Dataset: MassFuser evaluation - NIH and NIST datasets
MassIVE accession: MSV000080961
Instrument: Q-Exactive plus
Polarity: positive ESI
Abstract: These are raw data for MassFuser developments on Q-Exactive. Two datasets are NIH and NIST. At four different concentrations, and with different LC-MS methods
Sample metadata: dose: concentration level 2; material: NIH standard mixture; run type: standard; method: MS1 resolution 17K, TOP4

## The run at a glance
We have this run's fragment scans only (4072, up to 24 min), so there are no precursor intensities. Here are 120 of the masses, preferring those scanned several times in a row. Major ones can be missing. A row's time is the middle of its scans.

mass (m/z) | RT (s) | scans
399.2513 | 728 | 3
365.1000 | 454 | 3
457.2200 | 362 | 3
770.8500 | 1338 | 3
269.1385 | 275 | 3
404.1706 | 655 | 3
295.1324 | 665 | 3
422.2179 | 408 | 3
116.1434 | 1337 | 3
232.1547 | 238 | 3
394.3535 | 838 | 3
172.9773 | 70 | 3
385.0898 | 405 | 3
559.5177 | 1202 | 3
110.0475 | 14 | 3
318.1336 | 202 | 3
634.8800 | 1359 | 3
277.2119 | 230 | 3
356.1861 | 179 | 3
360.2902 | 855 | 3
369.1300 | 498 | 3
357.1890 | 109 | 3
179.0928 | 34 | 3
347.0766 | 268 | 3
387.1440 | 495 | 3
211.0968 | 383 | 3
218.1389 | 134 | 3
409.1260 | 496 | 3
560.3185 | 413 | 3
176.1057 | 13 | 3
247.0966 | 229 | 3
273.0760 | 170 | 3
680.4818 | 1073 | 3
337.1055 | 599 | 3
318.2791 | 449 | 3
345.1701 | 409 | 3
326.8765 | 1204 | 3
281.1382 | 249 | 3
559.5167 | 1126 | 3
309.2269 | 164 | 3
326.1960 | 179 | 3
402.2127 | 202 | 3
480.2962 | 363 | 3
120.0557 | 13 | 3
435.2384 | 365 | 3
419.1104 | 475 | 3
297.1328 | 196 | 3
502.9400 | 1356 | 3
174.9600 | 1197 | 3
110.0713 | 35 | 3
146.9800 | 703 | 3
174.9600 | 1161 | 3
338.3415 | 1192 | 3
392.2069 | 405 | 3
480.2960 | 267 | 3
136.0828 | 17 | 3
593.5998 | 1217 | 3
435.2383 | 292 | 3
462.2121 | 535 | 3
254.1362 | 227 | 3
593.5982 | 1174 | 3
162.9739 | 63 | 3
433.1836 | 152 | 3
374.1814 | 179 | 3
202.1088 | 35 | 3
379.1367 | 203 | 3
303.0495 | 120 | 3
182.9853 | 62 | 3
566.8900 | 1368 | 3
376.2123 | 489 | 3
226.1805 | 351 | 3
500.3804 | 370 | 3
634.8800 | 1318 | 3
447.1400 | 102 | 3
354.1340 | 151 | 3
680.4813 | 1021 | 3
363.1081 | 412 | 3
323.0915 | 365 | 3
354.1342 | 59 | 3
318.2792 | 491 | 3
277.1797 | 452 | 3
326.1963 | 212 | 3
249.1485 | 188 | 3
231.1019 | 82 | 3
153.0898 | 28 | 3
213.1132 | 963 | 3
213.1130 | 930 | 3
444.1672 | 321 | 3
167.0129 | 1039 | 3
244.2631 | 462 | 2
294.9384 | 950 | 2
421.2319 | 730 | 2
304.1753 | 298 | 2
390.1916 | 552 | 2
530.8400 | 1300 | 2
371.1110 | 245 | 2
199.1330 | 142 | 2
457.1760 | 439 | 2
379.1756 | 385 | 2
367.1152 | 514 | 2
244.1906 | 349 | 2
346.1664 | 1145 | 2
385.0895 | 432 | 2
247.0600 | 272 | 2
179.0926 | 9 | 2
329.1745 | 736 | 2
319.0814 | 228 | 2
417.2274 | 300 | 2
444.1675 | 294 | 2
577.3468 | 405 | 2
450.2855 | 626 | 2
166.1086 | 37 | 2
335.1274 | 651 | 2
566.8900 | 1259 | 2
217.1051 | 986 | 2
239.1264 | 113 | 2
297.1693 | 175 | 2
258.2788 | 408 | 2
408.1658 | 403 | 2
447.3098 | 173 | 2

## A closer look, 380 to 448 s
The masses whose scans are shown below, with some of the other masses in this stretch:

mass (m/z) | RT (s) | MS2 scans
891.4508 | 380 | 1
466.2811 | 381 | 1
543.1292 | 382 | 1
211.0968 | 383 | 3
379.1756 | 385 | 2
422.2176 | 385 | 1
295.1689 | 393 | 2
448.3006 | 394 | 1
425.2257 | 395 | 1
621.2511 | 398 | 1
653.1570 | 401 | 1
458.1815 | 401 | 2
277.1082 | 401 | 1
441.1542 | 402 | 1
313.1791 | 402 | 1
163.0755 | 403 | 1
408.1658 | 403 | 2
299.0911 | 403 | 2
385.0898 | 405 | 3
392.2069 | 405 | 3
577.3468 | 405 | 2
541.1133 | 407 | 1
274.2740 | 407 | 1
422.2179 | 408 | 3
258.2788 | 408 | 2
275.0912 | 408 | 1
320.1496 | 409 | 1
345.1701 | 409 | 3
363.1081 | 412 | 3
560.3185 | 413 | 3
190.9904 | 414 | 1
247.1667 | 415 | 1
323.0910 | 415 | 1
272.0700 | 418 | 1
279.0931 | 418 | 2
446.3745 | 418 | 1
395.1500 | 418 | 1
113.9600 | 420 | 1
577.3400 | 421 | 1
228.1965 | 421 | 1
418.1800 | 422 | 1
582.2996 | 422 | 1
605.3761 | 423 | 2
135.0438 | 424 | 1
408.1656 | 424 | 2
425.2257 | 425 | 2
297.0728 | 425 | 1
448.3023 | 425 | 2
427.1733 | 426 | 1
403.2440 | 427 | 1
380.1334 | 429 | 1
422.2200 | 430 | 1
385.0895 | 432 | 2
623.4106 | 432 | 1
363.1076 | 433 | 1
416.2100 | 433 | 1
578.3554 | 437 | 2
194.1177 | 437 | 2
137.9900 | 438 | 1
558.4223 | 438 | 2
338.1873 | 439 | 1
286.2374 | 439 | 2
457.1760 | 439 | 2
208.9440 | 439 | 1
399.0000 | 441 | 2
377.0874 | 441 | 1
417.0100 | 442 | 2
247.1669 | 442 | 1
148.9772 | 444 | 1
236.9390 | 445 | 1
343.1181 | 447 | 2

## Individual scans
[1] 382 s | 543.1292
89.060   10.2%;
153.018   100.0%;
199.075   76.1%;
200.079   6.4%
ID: [M+H]+ of C30H22O10; a weak lead is Chamaejasmin, O=C1c2c(O)cc(O)cc2OC(c2ccc(O)cc2)C1C1C(=O)c2c(O)cc(O)cc2OC1c1ccc(O)cc1 or something close to it.
Assigned peaks:
199.075: C13H11O2+
153.018: C7H5O4+
89.060: C4H9O2+
Candidates for C30H22O10 [M+H]+, with the chance of each:
Chamaejasmin, O=C1c2c(O)cc(O)cc2OC(c2ccc(O)cc2)C1C1C(=O)c2c(O)cc(O)cc2OC1c1ccc(O)cc1 48%
O=C(c1c(O)cc(O)cc1O)C(c1coc2cc(O)cc(O)c2c1=O)C(c1ccc(O)cc1)c1ccc(O)cc1 20%
other 32%

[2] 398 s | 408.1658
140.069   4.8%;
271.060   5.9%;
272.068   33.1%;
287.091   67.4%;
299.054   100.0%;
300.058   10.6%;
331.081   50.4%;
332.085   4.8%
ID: Ion C20H26NO8+, likely [M+NH4]+ of C20H22O8; structure open.
Assigned peaks:
331.081: C17H15O7+
287.091: C16H15O5+ (loss of C4H11NO3)
272.068: C15H12O5+•
Candidates for C20H22O8 [M+NH4]+, with the chance of each:
CCCOC(=O)c1c(O)cc(C)cc1Oc1c(OC)cc(O)cc1C(=O)OC (in silico) 20%
other 80%

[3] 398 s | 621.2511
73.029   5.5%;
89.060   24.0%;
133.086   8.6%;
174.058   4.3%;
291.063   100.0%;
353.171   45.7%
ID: Low-mass fragments fit 133.086 C6H13O3+, 89.060 C4H9O2+, 73.029 C3H5O2+. Possible markers: 89.060 (polyethylene glycol unit).

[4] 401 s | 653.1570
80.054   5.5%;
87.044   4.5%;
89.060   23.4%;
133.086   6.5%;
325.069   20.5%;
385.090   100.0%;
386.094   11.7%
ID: Low-mass fragments fit 89.060 C4H9O2+. Possible markers: 89.060 (polyethylene glycol unit). Candidate ion formulas, none certain: C26H29N4O16+ 0.15; C38H25N2O9+ 0.10.

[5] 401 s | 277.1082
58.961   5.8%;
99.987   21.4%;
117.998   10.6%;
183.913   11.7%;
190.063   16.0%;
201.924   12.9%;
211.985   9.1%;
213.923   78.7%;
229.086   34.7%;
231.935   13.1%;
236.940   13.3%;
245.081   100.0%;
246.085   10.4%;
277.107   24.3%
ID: Tentative composition C15H17O5+. A better scan would help confirm this.

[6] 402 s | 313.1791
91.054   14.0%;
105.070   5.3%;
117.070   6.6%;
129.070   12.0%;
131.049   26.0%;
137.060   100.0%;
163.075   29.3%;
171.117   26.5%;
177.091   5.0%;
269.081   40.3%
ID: [M+H-H2O]+ of C20H26O4; best candidate, uncertain: 1-(4-hydroxy-3-methoxyphenyl)-7-phenylheptane-3,5-diol, COc1cc(CCC(O)CC(O)CCc2ccccc2)ccc1O.
Assigned peaks:
177.091: C11H13O2+ (loss of C9H12O)
171.117: C13H15+ (loss of C7H10O3)
163.075: C10H11O2+ (loss of C10H14O)
137.060: C8H9O2+ (loss of C12H16O)
131.049: C9H7O+ (loss of C11H18O2)
129.070: C10H9+ (loss of C10H16O3)
117.070: C9H9+ (loss of C11H16O3)
105.070: C8H9+
91.054: C7H7+
Candidates, with the chance of each:
1-(4-hydroxy-3-methoxyphenyl)-7-phenylheptane-3,5-diol, COc1cc(CCC(O)CC(O)CCc2ccccc2)ccc1O as [M+H-H2O]+ 68%
Yakuchinone-A, COc1cc(CCC(=O)CCCCc2ccccc2)ccc1O as [M+H]+ 10%
7-(4-hydroxy-3-methoxyphenyl)-1-phenylheptan-3-one, COc1cc(CCCCC(=O)CCc2ccccc2)ccc1O as [M+H]+ 4%
other 18%

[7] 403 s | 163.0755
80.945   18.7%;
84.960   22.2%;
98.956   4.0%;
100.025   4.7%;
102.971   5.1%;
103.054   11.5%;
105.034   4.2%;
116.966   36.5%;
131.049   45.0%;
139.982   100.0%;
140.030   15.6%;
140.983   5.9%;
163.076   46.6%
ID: The ion is C10H11O2+. A better scan would help confirm this. Much of the strong signal is not assigned to this ion.

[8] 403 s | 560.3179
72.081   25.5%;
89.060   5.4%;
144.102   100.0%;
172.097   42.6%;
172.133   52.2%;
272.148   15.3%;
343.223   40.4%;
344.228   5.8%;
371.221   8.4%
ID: Ion C26H46N3O10+, likely [M+H]+ of C26H45N3O10; structure open.
Assigned peaks:
371.221: C23H31O4+
343.223: C17H31N2O5+
272.148: C13H22NO5+
172.133: C9H18NO2+
172.097: C8H14NO3+
144.102: C7H14NO2+
89.060: C4H9O2+
72.081: C4H10N+
Candidates for C26H45N3O10 [M+H]+, with the chance of each:
CC(O)C(=O)NC(C(=O)OC(C(=O)NC(C(=O)OC(C)C(=O)NC(C(=O)O)C(C)C)C(C)C)C(C)C)C(C)C 18%
CC(OC(=O)C(NC(=O)C(OC(=O)C(NC(=O)C(C)OC(=O)C(N)C(C)C)C(C)C)C(C)C)C(C)C)C(=O)O 5%
other 77%

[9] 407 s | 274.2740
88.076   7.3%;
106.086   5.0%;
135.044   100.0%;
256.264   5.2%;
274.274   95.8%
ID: The ion is C16H36NO2+.

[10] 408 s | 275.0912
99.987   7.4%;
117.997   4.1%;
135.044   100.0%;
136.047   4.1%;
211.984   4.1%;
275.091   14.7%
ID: Tentative composition C15H15O5+. This spectrum alone may not be enough to confirm it.
Assigned peaks:
275.091: precursor
135.044: C8H7O2+ (loss of C7H8O3)
Candidates for C15H14O5 [M+H]+, with the chance of each:
phloretin, O=C(CCc1ccc(O)cc1)c1c(O)cc(O)cc1O 27%
other 73%

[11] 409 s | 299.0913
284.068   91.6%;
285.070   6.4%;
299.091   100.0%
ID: Ion C17H15O5+, likely [M+H]+ of C17H14O5; structure open. A better scan would help confirm this.
Assigned peaks:
299.091: precursor
284.068: C16H12O5+•
Candidates for C17H14O5 [M+H]+, with the chance of each:
Apigenin dimethyl ether, COc1ccc(-c2cc(=O)c3c(O)cc(OC)cc3o2)cc1 22%
Alfalone, COc1ccc(-c2coc3cc(OC)c(O)cc3c2=O)cc1 4%
Afrormosin, COc1ccc(-c2coc3cc(O)c(OC)cc3c2=O)cc1 4%
COc1ccc(-c2coc3cc(OC)cc(O)c3c2=O)cc1 4%
other 66%

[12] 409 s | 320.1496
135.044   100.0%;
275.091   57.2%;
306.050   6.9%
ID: Ion C17H22NO5+, likely [M+NH4]+ of C17H18O5; structure open.
Assigned peaks:
275.091: C15H15O5+ (loss of C2H7N)
135.044: C8H7O2+ (loss of C9H15NO3)

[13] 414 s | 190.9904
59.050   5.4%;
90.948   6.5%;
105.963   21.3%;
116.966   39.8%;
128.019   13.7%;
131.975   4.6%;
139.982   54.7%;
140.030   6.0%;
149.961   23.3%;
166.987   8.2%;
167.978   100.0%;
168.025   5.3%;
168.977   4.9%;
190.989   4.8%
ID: Likely inorganic or metal-containing ion.

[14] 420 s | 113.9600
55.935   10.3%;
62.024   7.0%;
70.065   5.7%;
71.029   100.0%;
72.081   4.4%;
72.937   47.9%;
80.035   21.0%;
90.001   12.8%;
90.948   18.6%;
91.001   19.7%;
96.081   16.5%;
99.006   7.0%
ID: Unassigned.

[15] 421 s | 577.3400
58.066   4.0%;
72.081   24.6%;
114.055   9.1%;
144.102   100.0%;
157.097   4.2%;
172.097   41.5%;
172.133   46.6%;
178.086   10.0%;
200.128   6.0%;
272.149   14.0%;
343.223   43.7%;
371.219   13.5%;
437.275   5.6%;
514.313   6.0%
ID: Low-mass fragments fit 144.102 C7H14NO2+, 114.055 C5H8NO2+, 72.081 C4H10N+.

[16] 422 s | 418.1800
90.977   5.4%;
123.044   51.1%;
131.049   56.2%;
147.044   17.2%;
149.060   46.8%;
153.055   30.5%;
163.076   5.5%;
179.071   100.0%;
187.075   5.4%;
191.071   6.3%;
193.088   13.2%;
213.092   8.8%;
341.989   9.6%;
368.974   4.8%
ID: Candidate ion formulas, none certain: C21H28N3O4S+ 0.71. The first would be C21H27N3O4S as [M+H]+. Under C21H28N3O4S+: fragment formulas: 213.092 C14H13O2+, 191.071 C11H11O3+, 187.075 C12H11O2+, 179.071 C10H11O3+, 163.076 C10H11O2+, 153.055 C8H9O3+, 149.060 C9H9O2+, 147.044 C9H7O2+, 131.049 C9H7O+, 123.044 C7H7O2+.

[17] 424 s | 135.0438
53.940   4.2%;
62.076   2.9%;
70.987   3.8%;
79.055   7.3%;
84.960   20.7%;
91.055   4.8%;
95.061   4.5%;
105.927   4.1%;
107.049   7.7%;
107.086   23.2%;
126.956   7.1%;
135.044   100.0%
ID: The ion is C8H7O2+. May be an in-source fragment.

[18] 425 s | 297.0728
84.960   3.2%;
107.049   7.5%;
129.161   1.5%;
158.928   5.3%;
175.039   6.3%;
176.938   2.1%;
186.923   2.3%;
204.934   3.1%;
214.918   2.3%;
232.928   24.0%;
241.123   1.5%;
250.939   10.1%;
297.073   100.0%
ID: Likely inorganic or metal-containing ion.

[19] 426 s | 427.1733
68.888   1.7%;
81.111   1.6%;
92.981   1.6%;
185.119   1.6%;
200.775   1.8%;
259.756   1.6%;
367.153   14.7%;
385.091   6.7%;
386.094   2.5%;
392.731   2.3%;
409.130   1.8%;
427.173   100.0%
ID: The ion is C22H28NaO7+. Another ion of the same compound would help confirm this.

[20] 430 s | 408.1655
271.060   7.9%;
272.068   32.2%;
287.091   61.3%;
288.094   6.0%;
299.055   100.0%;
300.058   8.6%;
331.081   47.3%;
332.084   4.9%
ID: Ion C20H26NO8+, likely [M+NH4]+ of C20H22O8; structure open.
Assigned peaks:
331.081: C17H15O7+
287.091: C16H15O5+ (loss of C4H11NO3)
272.068: C15H12O5+•
Candidates for C20H22O8 [M+NH4]+, with the chance of each:
CCCOC(=O)c1c(O)cc(C)cc1Oc1c(OC)cc(O)cc1C(=O)OC (in silico) 20%
other 80%

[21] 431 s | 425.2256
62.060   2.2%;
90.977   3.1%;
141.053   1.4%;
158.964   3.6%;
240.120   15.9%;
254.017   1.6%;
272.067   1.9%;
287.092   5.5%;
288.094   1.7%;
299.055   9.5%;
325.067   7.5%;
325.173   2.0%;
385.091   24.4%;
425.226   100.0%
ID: The ion is C19H34N2NaO7+. Another ion of the same compound would help confirm this.

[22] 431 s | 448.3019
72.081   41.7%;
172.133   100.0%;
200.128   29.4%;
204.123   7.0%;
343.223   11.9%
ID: Ion C21H42N3O7+, likely [M+NH4]+ of C21H38N2O7; structure open. Class: Peptidomimetics.
Assigned peaks:
343.223: C17H31N2O5+ (loss of C4H11NO2)
204.123: C9H18NO4+
200.128: C10H18NO3+
172.133: C9H18NO2+
72.081: C4H10N+

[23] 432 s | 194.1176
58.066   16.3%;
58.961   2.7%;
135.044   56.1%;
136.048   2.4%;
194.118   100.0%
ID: [M]+ of C11H16NO2; best candidate, uncertain: (4-carboxyphenyl)methyl-trimethylazanium, C[N+](C)(C)Cc1ccc(C(=O)O)cc1.
Assigned peaks:
194.118: precursor
135.044: C8H7O2+ (loss of C3H9N)
58.066: C3H8N+ (loss of C8H8O2)
Candidates for C11H16NO2 [M]+, with the chance of each:
(4-carboxyphenyl)methyl-trimethylazanium, C[N+](C)(C)Cc1ccc(C(=O)O)cc1 58%
(3-carboxyphenyl)methyl-trimethylazanium, C[N+](C)(C)Cc1cccc(C(=O)O)c1 6%
other 36%

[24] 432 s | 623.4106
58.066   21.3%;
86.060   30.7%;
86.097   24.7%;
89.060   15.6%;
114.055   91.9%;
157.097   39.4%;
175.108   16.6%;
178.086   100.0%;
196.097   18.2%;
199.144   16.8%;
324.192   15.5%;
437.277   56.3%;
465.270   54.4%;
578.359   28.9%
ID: Ion C31H55N6O7+, likely [M+NH4]+ of C31H51N5O7; structure open.
Assigned peaks:
465.270: C23H37N4O6+ (loss of C8H18N2O)
437.277: C22H37N4O5+ (loss of C9H18N2O2)
324.192: C16H26N3O4+
199.144: C10H19N2O2+
196.097: C10H14NO3+
178.086: C10H12NO2+
175.108: C7H15N2O3+
157.097: C7H13N2O2+
114.055: C5H8NO2+
86.097: C5H12N+
86.060: C4H8NO+
58.066: C3H8N+

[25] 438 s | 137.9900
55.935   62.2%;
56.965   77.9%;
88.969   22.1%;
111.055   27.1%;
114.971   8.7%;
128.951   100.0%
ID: Likely inorganic or metal-containing ion.

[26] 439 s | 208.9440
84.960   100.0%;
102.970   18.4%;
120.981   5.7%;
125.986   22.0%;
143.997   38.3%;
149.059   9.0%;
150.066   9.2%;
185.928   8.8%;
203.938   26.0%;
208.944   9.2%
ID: Likely inorganic or metal-containing ion.

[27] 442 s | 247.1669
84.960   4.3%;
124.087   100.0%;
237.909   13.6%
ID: Tentative composition C12H19N6+.
Assigned peaks:
124.087: C6H10N3+ (loss of C6H9N3)

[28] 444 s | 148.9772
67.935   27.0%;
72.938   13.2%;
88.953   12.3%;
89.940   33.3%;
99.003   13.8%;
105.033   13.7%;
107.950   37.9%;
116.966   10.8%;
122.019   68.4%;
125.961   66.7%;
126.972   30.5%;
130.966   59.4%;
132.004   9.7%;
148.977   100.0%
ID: Likely inorganic or metal-containing ion.

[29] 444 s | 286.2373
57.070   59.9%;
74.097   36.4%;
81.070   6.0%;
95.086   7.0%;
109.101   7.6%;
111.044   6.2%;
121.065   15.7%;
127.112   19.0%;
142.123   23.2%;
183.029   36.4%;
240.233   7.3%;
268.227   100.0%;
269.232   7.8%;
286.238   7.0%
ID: A weak lead: FA 12:1;O2 amide of isobutylamine, C16H31NO3, [M+H]+.
Assigned peaks:
286.238: precursor
268.227: C16H30NO2+ (loss of H2O)
240.233: C15H30NO+ (loss of CH2O2)
142.123: C8H16NO+ (loss of C8H16O2)
127.112: C8H15O+ (loss of C8H17NO2)
121.065: C8H9O+
111.044: C6H7O2+
109.101: C8H13+ (loss of C8H19NO3)
95.086: C7H11+ (loss of C9H21NO3)
81.070: C6H9+
74.097: C4H12N+
57.070: C4H9+

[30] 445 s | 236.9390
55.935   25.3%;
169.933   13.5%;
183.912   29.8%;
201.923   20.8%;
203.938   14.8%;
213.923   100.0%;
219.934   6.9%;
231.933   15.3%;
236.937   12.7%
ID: Likely inorganic or metal-containing ion.

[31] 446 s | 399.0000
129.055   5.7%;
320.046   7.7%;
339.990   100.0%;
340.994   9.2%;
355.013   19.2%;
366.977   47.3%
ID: Low-mass fragments fit 129.055 C6H9O3+. Candidate ion formulas, none certain: C15H11O11S+ 0.10.

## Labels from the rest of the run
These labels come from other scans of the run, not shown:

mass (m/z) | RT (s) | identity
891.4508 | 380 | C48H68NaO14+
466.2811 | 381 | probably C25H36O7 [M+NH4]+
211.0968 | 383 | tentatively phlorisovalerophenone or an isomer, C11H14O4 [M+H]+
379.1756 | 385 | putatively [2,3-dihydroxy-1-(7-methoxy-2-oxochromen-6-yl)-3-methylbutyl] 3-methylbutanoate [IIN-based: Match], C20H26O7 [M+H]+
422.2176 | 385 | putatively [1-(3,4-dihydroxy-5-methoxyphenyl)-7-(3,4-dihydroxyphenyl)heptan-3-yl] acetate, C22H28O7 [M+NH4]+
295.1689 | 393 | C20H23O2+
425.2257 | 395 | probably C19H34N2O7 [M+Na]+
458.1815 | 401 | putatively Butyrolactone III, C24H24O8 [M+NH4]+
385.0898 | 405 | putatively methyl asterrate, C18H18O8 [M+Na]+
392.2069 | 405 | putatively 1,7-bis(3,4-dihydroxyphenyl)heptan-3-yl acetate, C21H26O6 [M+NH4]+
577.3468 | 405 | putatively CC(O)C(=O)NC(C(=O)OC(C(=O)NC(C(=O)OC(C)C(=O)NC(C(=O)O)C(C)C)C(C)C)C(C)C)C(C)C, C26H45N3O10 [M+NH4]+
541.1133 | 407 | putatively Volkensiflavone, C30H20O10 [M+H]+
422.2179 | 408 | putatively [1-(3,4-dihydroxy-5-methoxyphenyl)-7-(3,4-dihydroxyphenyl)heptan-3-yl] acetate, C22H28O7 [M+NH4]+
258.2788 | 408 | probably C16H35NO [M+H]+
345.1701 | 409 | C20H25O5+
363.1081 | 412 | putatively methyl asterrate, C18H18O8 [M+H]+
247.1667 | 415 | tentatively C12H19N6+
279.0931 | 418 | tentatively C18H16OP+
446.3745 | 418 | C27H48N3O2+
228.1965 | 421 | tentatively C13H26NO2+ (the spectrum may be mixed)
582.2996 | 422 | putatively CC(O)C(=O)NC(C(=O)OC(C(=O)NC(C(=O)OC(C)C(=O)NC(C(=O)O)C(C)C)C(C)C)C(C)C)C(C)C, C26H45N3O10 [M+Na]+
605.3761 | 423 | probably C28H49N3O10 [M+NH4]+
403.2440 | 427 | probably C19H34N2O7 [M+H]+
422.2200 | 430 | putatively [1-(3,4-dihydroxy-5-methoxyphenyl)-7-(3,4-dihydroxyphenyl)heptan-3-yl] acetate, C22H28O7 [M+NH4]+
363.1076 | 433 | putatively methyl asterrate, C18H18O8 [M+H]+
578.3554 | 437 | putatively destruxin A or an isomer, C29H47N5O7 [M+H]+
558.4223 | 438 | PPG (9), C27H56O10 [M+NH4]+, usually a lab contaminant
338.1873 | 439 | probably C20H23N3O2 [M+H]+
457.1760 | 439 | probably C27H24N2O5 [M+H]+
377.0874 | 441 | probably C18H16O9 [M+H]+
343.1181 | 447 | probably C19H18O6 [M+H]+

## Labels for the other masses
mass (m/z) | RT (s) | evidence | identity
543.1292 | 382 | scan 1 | tentatively Chamaejasmin or an isomer, C30H22O10 [M+H]+
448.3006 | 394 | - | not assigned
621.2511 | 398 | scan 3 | not assigned
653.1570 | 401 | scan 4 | not assigned
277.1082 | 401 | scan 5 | tentatively C15H17O5+
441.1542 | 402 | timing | probably [M+H]+ of the molecule that gives 458.1815 (putatively Butyrolactone III)
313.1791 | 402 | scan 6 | tentatively 1-(4-hydroxy-3-methoxyphenyl)-7-phenylheptane-3,5-diol, C20H26O4 [M+H-H2O]+
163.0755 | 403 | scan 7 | probably C10H11O2+ (the spectrum may be mixed)
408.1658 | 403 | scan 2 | probably C20H22O8 [M+NH4]+
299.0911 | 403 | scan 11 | probably C17H14O5 [M+H]+
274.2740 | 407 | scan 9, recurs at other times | probably C16H36NO2+ (perhaps background, or a peak's tail)
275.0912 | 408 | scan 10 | tentatively C15H15O5+
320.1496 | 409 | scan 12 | probably C17H18O5 [M+NH4]+
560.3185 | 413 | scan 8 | probably C26H45N3O10 [M+H]+
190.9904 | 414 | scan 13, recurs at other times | probably an inorganic or metal-containing ion (perhaps background, or a peak's tail)
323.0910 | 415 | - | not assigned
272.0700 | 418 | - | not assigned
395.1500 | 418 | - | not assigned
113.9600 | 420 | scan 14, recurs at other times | not assigned (perhaps background, or a peak's tail)
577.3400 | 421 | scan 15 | not assigned
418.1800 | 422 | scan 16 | not assigned
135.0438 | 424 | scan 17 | probably C8H7O2+
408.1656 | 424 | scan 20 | probably C20H22O8 [M+NH4]+
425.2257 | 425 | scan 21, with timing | probably [M+Na]+ of the molecule that gives 403.2440 (C19H34N2O7)
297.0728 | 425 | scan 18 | probably an inorganic or metal-containing ion
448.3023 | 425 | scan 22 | probably C21H38N2O7 [M+NH4]+
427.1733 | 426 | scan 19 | probably C22H28NaO7+
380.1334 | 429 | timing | probably [M+NH4]+ of the molecule that gives 363.1076 (putatively methyl asterrate)
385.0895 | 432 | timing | probably [M+Na]+ of the molecule that gives 363.1076 (putatively methyl asterrate)
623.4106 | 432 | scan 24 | probably C31H51N5O7 [M+NH4]+
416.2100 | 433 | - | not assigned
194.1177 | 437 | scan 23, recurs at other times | tentatively (4-carboxyphenyl)methyl-trimethylazanium, C11H16NO2 [M]+, usually a lab contaminant (perhaps background, or a peak's tail)
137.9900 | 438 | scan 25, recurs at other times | probably an inorganic or metal-containing ion (perhaps background, or a peak's tail)
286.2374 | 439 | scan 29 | tentatively FA 12:1;O2 amide of isobutylamine, C16H31NO3 [M+H]+
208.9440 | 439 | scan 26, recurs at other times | probably an inorganic or metal-containing ion (perhaps background, or a peak's tail)
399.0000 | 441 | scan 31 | not assigned
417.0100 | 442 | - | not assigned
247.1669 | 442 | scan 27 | tentatively C12H19N6+
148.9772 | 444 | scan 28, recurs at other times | probably an inorganic or metal-containing ion (perhaps background, or a peak's tail)
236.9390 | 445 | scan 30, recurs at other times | probably an inorganic or metal-containing ion (perhaps background, or a peak's tail)

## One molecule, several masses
- At 401 s, 2 masses probably come from one molecule, putatively Butyrolactone III (C24H24O8): 458.1815 [M+NH4]+ and 441.1542 [M+H]+.
- At 427 s, 2 masses probably come from one molecule, C19H34N2O7: 403.2440 [M+H]+ and 425.2257 [M+Na]+.
- At 433 s, 3 masses probably come from one molecule, putatively methyl asterrate (C18H18O8): 363.1076 [M+H]+, 385.0895 [M+Na]+ and 380.1334 [M+NH4]+.